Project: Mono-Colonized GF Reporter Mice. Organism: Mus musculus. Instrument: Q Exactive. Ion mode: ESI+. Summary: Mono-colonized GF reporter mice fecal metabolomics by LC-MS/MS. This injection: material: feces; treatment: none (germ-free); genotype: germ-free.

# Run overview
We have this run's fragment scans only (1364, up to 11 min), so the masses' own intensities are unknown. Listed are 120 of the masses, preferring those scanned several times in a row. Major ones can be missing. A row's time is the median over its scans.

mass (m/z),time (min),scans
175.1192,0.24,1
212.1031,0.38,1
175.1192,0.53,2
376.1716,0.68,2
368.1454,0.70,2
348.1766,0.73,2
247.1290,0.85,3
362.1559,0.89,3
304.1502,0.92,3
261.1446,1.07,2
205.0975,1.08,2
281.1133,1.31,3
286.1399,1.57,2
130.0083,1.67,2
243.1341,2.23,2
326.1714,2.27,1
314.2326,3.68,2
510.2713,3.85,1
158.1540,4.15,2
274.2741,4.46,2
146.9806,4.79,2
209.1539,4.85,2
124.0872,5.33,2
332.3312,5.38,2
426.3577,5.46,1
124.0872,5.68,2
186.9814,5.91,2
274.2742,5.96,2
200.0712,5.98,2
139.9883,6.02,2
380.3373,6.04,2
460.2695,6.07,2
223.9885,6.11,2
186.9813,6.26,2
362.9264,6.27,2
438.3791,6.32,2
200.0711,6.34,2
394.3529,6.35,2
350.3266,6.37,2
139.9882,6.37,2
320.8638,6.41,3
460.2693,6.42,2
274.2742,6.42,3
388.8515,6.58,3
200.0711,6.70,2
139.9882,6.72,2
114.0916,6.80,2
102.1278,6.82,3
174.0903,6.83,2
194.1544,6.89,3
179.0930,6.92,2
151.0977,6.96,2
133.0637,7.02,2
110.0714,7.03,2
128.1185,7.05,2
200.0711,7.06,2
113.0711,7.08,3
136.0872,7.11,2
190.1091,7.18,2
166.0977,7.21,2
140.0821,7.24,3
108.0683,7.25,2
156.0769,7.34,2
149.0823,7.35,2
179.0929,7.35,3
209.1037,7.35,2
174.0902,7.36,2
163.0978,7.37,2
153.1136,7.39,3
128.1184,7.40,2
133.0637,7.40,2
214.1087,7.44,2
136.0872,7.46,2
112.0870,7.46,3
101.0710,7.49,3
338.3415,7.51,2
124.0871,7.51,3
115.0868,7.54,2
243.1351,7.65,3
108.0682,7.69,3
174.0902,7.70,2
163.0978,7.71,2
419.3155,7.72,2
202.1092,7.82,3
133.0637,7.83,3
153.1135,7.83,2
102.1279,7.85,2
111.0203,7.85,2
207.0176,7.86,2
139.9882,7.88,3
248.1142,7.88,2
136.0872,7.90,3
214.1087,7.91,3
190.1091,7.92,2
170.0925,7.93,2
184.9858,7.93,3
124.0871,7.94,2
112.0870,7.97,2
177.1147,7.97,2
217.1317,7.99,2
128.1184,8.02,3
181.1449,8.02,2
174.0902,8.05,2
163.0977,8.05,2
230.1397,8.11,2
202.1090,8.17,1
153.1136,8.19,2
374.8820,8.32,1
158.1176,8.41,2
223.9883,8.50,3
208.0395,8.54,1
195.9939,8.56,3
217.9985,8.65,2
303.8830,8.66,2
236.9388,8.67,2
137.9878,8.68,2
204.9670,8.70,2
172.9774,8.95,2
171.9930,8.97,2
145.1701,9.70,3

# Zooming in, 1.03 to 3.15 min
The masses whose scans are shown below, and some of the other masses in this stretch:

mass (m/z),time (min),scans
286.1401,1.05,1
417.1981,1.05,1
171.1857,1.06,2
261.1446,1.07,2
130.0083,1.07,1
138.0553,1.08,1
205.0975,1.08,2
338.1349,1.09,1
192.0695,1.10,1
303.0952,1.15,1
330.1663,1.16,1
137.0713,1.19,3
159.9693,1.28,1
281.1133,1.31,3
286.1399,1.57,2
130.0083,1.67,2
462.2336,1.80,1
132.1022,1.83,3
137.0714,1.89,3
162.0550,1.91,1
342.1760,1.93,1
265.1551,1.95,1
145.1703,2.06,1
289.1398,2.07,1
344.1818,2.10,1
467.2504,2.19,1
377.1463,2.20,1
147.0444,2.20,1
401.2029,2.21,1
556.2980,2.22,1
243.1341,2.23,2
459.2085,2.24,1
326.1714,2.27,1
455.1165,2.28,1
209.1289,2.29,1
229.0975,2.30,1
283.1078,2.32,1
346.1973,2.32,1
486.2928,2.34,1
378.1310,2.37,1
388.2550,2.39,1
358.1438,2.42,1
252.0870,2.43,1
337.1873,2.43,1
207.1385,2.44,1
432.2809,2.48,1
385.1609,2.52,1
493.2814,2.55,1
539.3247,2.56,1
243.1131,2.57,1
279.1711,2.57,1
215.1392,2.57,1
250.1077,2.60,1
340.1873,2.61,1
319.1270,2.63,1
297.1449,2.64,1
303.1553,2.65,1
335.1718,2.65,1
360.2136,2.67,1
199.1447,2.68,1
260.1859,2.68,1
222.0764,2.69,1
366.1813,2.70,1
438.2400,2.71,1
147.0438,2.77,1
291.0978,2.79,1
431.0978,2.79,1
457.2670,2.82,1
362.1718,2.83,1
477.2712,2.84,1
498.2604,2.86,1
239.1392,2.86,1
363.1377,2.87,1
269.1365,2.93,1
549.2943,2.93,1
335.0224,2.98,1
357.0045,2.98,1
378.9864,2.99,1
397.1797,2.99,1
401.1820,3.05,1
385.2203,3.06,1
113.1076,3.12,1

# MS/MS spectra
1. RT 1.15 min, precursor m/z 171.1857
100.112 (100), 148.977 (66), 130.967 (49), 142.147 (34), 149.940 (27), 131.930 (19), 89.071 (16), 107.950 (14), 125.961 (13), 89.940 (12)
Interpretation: Ion C10H23N2+, likely [M+H]+ of C10H22N2; structure open. Much of the strong signal is not assigned to this ion.

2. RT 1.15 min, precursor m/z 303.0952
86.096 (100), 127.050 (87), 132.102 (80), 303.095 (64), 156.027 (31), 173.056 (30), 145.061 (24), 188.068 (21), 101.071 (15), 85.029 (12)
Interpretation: Assigned product ions: 127.050 C5H7N2O2+, 86.096 C5H12N+. [M+Na]+ of C13H16N2O5; a weak lead is Asp-Phe, NC(CC(=O)O)C(=O)NC(Cc1ccccc1)C(=O)O or something close to it. Class: Carboxylic acids and derivatives.

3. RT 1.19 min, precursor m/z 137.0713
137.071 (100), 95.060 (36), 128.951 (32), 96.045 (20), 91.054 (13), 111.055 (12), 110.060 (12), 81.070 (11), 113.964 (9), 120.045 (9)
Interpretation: Precursor loses NH3 to 120.045, HCN to 110.060, C2H2O to 95.060. Assigned ions: 96.045 C5H6NO+, 95.060 C5H7N2+. Best ion formula, uncertain: C7H9N2O+.

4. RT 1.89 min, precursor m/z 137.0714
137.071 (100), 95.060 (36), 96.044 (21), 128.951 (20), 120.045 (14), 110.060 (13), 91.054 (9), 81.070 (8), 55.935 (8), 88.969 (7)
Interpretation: The ion is C7H9N2O+.

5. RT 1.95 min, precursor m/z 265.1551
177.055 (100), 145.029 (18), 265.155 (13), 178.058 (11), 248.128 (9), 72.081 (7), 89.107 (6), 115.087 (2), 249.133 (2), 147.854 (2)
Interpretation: C14H20N2O3, seen as [M+H]+. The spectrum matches Feruloylputrescine, COc1cc(C=CC(=O)NCCCCN)ccc1O (MSI level 2).

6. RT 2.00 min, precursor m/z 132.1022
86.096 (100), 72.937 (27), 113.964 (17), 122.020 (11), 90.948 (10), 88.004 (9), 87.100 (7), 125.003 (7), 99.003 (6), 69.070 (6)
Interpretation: Fragment formulas: 86.096 C5H12N+, 69.070 C5H9+. Ion C6H14NO2+, likely [M+H]+ of C6H13NO2; structure open. Class: Carboxylic acids and derivatives.
Candidates for C6H13NO2 [M+H]+, with the chance of each:
Leucine, CC(C)CC(N)C(=O)O, p=0.29
Isoleucine, CCC(C)C(N)C(=O)O, p=0.12
Norleucine, CCCCC(N)C(=O)O, p=0.05
other, p=0.54

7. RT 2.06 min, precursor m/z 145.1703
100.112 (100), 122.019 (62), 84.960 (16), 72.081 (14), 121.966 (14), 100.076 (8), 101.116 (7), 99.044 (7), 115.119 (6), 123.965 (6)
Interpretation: Assigned product ions: 100.112 C6H14N+, 72.081 C4H10N+. Ion C8H21N2+, likely [M+H]+ of C8H20N2; structure open. Class: Organonitrogen compounds.

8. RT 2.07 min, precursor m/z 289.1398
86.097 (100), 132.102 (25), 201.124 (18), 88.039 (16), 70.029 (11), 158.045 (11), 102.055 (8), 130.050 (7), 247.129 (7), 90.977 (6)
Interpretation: Assigned ions: 201.124 C9H17N2O3+, 132.102 C6H14NO2+, 88.039 C3H6NO2+, 86.097 C5H12N+. Ion C12H21N2O6+, likely [M+H]+ of C12H20N2O6; structure open.

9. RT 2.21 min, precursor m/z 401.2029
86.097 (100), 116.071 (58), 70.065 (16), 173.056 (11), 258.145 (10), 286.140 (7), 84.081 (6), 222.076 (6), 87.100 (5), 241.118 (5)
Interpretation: Assigned ions: 116.071 C5H10NO2+, 86.097 C5H12N+, 70.065 C4H8N+. Ion C17H29N4O7+, likely [M+H]+ of C17H28N4O7; structure open.

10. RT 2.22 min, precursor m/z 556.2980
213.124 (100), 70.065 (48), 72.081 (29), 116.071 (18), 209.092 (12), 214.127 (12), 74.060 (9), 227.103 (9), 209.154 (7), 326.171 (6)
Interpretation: Ion C25H42N5O9+, likely [M+H]+ of C25H41N5O9; structure open. Class: Polypeptides.
Candidates for C25H41N5O9 [M+H]+, with the chance of each:
CC(=O)NC(C(=O)NC(C(=O)NC(C(=O)N1CCCC1C(=O)N1CCCC1C(=O)O)C(C)C)C(C)O)C(C)O (in silico), p=0.20
other, p=0.80

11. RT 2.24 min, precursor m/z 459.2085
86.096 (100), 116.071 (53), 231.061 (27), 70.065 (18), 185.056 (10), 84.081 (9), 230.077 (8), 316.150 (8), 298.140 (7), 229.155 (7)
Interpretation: Ion C19H31N4O9+, likely [M+H]+ of C19H30N4O9; structure open. Class: Polypeptides.
Candidates for C19H30N4O9 [M+H]+, with the chance of each:
CC(C)CC(NC(=O)C(CC(=O)O)NC(=O)C(N)CC(=O)O)C(=O)N1CCCC1C(=O)O (in silico), p=0.05
CCC(C)C(NC(=O)C(CC(=O)O)NC(=O)C(N)CC(=O)O)C(=O)N1CCCC1C(=O)O (in silico), p=0.05
other, p=0.90

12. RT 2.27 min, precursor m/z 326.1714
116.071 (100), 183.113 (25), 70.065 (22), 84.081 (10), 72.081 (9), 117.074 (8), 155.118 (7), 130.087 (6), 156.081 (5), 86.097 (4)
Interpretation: The ion is C15H24N3O5+. Class: Carboxylic acids and derivatives.
Candidates, with the chance of each:
Glu-Val-Pro, CC(C)C(NC(=O)C(N)CCC(=O)O)C(=O)N1CCCC1C(=O)O as [M+H-H2O]+, p=0.10
CC(C)C(NC(=O)C1CCC(=O)N1)C(=O)N1CCCC1C(=O)O as [M+H]+ (in silico), p=0.07
other, p=0.83

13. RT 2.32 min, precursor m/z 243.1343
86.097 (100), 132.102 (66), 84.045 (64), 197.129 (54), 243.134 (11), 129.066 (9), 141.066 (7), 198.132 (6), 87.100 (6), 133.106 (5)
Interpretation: Level 3: related to the [M+H]+ ion of Pyroglutamylvaline, CC(C)C(NC(=O)C1CCC(=O)N1)C(=O)O, with +CH2 (+14.0157 Da). That gives C11H18N2O4 ([M+H]+). Reads as one more CH2 (methylated form or homolog). The formula is firmer than the structure.

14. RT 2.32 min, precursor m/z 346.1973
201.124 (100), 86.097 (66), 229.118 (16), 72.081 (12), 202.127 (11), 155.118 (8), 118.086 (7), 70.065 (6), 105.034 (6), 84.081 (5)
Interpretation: Ion C15H28N3O6+, likely [M+H]+ of C15H27N3O6; structure open.
Candidates for C15H27N3O6 [M+H]+, with the chance of each:
Leu-Asp-Val, CC(C)CC(N)C(=O)NC(CC(=O)O)C(=O)NC(C(=O)O)C(C)C, p=0.14
Asp-Leu-Val, CC(C)CC(NC(=O)C(N)CC(=O)O)C(=O)NC(C(=O)O)C(C)C, p=0.13
Asp-Ile-Val, CCC(C)C(NC(=O)C(N)CC(=O)O)C(=O)NC(C(=O)O)C(C)C, p=0.08
Ile-Asp-Val, CCC(C)C(N)C(=O)NC(CC(=O)O)C(=O)NC(C(=O)O)C(C)C, p=0.05
other, p=0.60

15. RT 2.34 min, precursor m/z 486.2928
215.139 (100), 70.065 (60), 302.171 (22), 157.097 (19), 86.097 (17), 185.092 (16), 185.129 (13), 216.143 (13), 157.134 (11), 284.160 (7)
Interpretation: Ion C22H40N5O7+, likely [M+H]+ of C22H39N5O7; structure open. Class: Polypeptides.
Candidates for C22H39N5O7 [M+H]+, with the chance of each:
CC(C)CC(NC(=O)C(C)N)C(=O)NC(CO)C(=O)N1CCCC1C(=O)NC(C(=O)O)C(C)C (in silico), p=0.06
CC(C)CC(N)C(=O)NC(C)C(=O)NC(CO)C(=O)N1CCCC1C(=O)NC(C(=O)O)C(C)C (in silico), p=0.06
other, p=0.88

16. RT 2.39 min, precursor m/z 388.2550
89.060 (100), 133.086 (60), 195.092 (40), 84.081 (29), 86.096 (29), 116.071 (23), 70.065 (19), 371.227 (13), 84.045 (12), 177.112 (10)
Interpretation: The ion is C16H38NO9+. Class: Organooxygen compounds.

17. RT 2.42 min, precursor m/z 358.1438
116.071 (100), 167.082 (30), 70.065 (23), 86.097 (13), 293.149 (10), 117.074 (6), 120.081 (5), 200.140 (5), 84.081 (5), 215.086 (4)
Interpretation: Ion C15H24N3O5S+, likely [M+H]+ of C15H23N3O5S; structure open.
Candidates, with the chance of each:
CSCCC(NC(=O)C1CCC(=O)N1)C(=O)N1CCCC1C(=O)O as [M+H]+ (in silico), p=0.20
Glu-Met-Pro, CSCCC(NC(=O)C(N)CCC(=O)O)C(=O)N1CCCC1C(=O)O as [M+H-H2O]+, p=0.05
other, p=0.75

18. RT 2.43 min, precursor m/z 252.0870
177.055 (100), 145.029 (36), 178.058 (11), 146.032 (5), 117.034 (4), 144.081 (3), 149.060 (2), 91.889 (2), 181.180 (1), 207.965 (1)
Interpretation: Assigned product ions: 177.055 C10H9O3+, 145.029 C9H5O2+. The ion is C12H14NO5+.

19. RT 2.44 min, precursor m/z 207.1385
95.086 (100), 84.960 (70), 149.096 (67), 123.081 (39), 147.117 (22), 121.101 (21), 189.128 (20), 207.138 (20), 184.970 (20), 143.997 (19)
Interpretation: The ion is C13H19O2+.

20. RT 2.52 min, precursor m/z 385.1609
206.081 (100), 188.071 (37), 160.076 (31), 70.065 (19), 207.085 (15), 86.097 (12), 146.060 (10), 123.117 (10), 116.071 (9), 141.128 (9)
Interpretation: Ion C17H25N2O8+, likely [M+NH4]+ of C17H21NO8; structure open.

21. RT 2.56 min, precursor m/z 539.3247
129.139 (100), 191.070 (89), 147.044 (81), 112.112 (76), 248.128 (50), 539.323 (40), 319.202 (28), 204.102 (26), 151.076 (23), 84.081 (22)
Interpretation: Assigned product ions: 191.070 C11H11O3+, 129.139 C7H17N2+. Ion C30H43N4O5+, likely [M+H]+ of C30H42N4O5; structure open.
Candidates for C30H42N4O5 [M+H]+, with the chance of each:
COc1ccc(C=CC(=O)N2CCCCNCCCNC(c3ccc(O)cc3)CC(=O)NCCC2)cc1OC (in silico), p=0.13
other, p=0.87

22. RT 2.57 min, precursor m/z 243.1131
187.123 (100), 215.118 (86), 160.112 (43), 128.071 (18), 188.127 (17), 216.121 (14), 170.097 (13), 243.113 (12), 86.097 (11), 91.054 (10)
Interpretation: The ion is C14H15N2O2+.

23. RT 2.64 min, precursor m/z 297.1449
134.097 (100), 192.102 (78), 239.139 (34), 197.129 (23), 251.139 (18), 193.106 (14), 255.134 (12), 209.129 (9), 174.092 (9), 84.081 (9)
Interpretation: Ion C14H21N2O5+, likely [M+H]+ of C14H20N2O5; structure open. Class: Carboxylic acids and derivatives.
Candidates for C14H20N2O5 [M+H]+, with the chance of each:
CC(=O)NC(CCCCn1cccc1C(=O)CO)C(=O)O (in silico), p=0.11
CC(=O)NC(CCCCn1c(C=O)ccc1CO)C(=O)O (in silico), p=0.03
other, p=0.86

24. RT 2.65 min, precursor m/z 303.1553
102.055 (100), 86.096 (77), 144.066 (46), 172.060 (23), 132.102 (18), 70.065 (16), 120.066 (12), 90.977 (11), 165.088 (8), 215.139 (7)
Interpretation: Ion C13H23N2O6+, likely [M+H]+ of C13H22N2O6; structure open. Class: Carboxylic acids and derivatives.

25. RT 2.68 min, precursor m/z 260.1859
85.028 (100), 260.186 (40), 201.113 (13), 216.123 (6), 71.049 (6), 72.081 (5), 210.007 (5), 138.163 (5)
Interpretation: The ion is C13H26NO4+.

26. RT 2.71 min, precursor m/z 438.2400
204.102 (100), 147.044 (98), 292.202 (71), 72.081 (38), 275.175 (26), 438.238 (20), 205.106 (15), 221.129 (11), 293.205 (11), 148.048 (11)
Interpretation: Assigned product ions: 292.202 C16H26N3O2+, 204.102 C12H14NO2+, 147.044 C9H7O2+, 72.081 C4H10N+. Level 3: C25H31N3O4 | [M+H]+ | Dicoumaroyl Spermidine or isomer | O=C(C=Cc1ccc(O)cc1)NCCCCNCCCNC(=O)C=Cc1ccc(O)cc1. Class: Benzene and substituted derivatives.

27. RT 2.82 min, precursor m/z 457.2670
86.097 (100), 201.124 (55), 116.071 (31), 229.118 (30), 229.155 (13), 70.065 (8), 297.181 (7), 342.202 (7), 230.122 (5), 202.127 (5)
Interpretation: Ion C21H37N4O7+, likely [M+H]+ of C21H36N4O7; structure open.

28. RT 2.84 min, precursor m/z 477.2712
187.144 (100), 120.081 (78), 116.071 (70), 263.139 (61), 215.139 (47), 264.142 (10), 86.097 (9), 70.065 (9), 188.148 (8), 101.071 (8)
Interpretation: Ion C24H37N4O6+, likely [M+H]+ of C24H36N4O6; structure open. Class: Polypeptides.
Candidates for C24H36N4O6 [M+H]+, with the chance of each:
CCC(C)C(NC(=O)C(N)C(C)O)C(=O)NC(Cc1ccccc1)C(=O)N1CCCC1C(=O)O (in silico), p=0.19
CC(C)CC(NC(=O)C(N)C(C)O)C(=O)NC(Cc1ccccc1)C(=O)N1CCCC1C(=O)O (in silico), p=0.03
other, p=0.78

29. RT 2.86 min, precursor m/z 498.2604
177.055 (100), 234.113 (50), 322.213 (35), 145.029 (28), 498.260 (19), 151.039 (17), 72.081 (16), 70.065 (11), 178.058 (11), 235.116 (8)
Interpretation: Fragments: 234.113 C13H16NO3+, 177.055 C10H9O3+. Ion C27H36N3O6+, likely [M+H]+ of C27H35N3O6; structure open. Class: Cinnamic acids and derivatives.
Candidates for C27H35N3O6 [M+H]+, with the chance of each:
COc1cc(C=CC(=O)NCCCN(CCCCN)C(=O)C=Cc2ccc(O)c(OC)c2)ccc1O, p=0.29
Di-feruloyl-spermidine, COc1cc(C=CC(=O)NCCCCNCCCNC(=O)C=Cc2ccc(O)c(OC)c2)ccc1O, p=0.17
COc1cc(C=CC(=O)NCCCCN(CCCN)C(=O)C=Cc2ccc(O)c(OC)c2)ccc1O, p=0.05
other, p=0.49

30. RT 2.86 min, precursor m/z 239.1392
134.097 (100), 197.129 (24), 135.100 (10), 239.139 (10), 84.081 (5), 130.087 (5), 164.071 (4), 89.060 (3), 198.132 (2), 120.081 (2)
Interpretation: Fragments: 197.129 C10H17N2O2+, 134.097 C9H12N+. Ion C12H19N2O3+, likely [M+H]+ of C12H18N2O3; structure open. Class: Carboxylic acids and derivatives.
Candidates for C12H18N2O3 [M+H]+, with the chance of each:
CC(=O)NC(CCCCn1cccc1)C(=O)O (in silico), p=0.13
CC(=O)c1cccn1CCCCC(N)C(=O)O (in silico), p=0.06
other, p=0.81

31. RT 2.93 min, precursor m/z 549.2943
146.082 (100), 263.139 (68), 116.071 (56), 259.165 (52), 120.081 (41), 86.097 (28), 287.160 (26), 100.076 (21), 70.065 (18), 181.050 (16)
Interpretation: Peaks explained: 263.139 C14H19N2O3+, 259.165 C12H23N2O4+, 146.082 C6H12NO3+, 116.071 C5H10NO2+. Ion C27H41N4O8+, likely [M+H]+ of C27H40N4O8; structure open. Class: Carboxylic acids and derivatives.

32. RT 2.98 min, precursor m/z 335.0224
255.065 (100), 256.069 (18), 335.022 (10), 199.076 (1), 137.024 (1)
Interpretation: Ion C15H11O7S+, likely [M+H]+ of C15H10O7S; structure open.
Candidates for C15H10O7S [M+H]+, with the chance of each:
Daidzein 4'-sulfate, O=c1c(-c2ccc(OS(=O)(=O)O)cc2)coc2cc(O)ccc12, p=0.19
[3-(4-hydroxyphenyl)-4-oxochromen-7-yl] hydrogen sulfate, O=c1c(-c2ccc(O)cc2)coc2cc(OS(=O)(=O)O)ccc12, p=0.06
other, p=0.75

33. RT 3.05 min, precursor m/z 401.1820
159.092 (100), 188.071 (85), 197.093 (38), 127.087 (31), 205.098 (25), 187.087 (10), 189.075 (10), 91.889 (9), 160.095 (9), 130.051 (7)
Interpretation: Ion C20H25N4O5+, likely [M+H]+ of C20H24N4O5; structure open. Class: Carboxylic acids and derivatives.
Candidates for C20H24N4O5 [M+H]+, with the chance of each:
CC(C)C1N=C(O)C(CC(=O)NC(Cc2c[nH]c3ccccc23)C(=O)O)N=C1O (in silico), p=0.06
CC=C(NC(=O)C(C)NC(C)=O)C(=O)NC(Cc1c[nH]c2ccccc12)C(=O)O (in silico), p=0.04
other, p=0.90

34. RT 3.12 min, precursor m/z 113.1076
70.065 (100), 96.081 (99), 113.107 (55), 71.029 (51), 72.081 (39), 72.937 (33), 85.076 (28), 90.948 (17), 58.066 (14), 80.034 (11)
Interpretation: Assigned ions: 96.081 C6H10N+, 85.076 C4H9N2+, 72.081 C4H10N+, 70.065 C4H8N+, 58.066 C3H8N+. The ion is C6H13N2+.

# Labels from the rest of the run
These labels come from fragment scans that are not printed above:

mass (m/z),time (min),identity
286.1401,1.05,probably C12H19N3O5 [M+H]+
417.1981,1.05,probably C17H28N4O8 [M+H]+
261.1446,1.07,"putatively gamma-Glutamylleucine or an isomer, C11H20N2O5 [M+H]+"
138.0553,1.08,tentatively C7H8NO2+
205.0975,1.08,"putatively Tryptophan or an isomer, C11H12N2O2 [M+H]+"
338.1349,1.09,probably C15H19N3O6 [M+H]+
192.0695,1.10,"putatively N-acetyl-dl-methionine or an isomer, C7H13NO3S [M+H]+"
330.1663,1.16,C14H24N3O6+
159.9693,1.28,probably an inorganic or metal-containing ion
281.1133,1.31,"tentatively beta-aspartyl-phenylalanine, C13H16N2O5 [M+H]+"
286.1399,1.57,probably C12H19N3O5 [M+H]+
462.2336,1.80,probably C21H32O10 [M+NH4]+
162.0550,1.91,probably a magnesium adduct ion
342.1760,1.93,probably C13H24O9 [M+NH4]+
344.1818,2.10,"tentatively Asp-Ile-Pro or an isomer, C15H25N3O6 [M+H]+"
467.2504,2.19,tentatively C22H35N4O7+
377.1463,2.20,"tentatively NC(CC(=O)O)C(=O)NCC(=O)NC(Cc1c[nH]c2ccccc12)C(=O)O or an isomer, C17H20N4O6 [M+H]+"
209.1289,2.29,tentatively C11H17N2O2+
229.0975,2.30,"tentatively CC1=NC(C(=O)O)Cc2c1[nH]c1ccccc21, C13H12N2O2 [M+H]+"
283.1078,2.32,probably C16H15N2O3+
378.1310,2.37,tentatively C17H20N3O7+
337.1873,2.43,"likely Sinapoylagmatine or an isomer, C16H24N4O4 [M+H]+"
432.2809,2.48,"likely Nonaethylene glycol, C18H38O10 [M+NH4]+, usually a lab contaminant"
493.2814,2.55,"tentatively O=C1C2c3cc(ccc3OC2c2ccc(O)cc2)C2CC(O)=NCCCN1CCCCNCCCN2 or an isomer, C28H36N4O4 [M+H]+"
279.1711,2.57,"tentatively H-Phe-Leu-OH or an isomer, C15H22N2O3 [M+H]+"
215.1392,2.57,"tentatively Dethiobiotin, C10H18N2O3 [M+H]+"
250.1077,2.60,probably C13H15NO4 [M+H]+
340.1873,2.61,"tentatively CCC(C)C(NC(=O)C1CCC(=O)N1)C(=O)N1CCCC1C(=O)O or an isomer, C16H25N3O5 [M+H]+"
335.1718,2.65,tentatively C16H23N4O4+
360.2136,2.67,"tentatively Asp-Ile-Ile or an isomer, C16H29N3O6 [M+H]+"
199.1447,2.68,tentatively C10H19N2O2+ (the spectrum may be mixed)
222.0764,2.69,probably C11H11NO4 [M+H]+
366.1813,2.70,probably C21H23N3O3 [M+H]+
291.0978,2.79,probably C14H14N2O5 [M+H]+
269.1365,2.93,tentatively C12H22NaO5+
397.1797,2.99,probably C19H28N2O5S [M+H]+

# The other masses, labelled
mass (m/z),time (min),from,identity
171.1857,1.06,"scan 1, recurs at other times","probably C10H22N2 [M+H]+ (the spectrum may be mixed) (perhaps background, or a peak's tail)"
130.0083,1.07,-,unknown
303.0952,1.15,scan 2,"tentatively Asp-Phe or an isomer, C13H16N2O5 [M+Na]+"
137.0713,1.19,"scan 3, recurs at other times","tentatively C7H9N2O+ (perhaps background, or a peak's tail)"
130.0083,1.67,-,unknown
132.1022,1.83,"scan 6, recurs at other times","probably C6H13NO2 [M+H]+ (perhaps background, or a peak's tail)"
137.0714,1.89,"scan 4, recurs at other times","C7H9N2O+ (perhaps background, or a peak's tail)"
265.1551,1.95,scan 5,"putatively Feruloylputrescine, C14H20N2O3 [M+H]+"
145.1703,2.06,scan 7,probably C8H20N2 [M+H]+
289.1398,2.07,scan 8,probably C12H20N2O6 [M+H]+
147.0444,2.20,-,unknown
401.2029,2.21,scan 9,probably C17H28N4O7 [M+H]+
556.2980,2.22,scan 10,probably C25H41N5O9 [M+H]+
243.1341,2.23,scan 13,probably C11H18N2O4 [M+H]+
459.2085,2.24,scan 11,probably C19H30N4O9 [M+H]+
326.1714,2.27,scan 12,C15H24N3O5+
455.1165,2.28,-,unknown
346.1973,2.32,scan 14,probably C15H27N3O6 [M+H]+
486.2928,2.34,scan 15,probably C22H39N5O7 [M+H]+
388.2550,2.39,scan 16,C16H38NO9+
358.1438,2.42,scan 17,probably C15H23N3O5S [M+H]+
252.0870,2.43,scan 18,C12H14NO5+
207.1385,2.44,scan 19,C13H19O2+
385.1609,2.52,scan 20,probably C17H21NO8 [M+NH4]+
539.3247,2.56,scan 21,probably C30H42N4O5 [M+H]+
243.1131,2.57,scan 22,C14H15N2O2+
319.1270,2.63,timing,probably [M+Na]+ of the molecule that gives 297.1449 (C14H20N2O5)
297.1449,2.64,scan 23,probably C14H20N2O5 [M+H]+
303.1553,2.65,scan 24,probably C13H22N2O6 [M+H]+
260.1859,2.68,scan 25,C13H26NO4+
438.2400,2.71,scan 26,"tentatively Dicoumaroyl Spermidine or an isomer, C25H31N3O4 [M+H]+"
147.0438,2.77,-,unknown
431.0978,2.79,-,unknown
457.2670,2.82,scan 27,probably C21H36N4O7 [M+H]+
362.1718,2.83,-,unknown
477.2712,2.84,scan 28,probably C24H36N4O6 [M+H]+
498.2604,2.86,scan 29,probably C27H35N3O6 [M+H]+
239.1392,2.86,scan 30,probably C12H18N2O3 [M+H]+
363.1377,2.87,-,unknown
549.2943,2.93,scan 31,probably C27H40N4O8 [M+H]+
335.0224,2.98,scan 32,probably C15H10O7S [M+H]+
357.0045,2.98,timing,probably [M+Na]+ of the molecule that gives 335.0224 (C15H10O7S)
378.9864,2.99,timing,probably [M+2Na-H]+ of the molecule that gives 335.0224 (C15H10O7S)
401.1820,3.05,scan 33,probably C20H24N4O5 [M+H]+
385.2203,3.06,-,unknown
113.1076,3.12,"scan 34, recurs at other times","C6H13N2+ (perhaps background, or a peak's tail)"

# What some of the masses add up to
- At 2.64 min, 2 masses probably come from one molecule, C14H20N2O5: 297.1449 [M+H]+ and 319.1270 [M+Na]+.
- At 2.98 min, 3 masses probably come from one molecule, C15H10O7S: 335.0224 [M+H]+, 357.0045 [M+Na]+ and 378.9864 [M+2Na-H]+.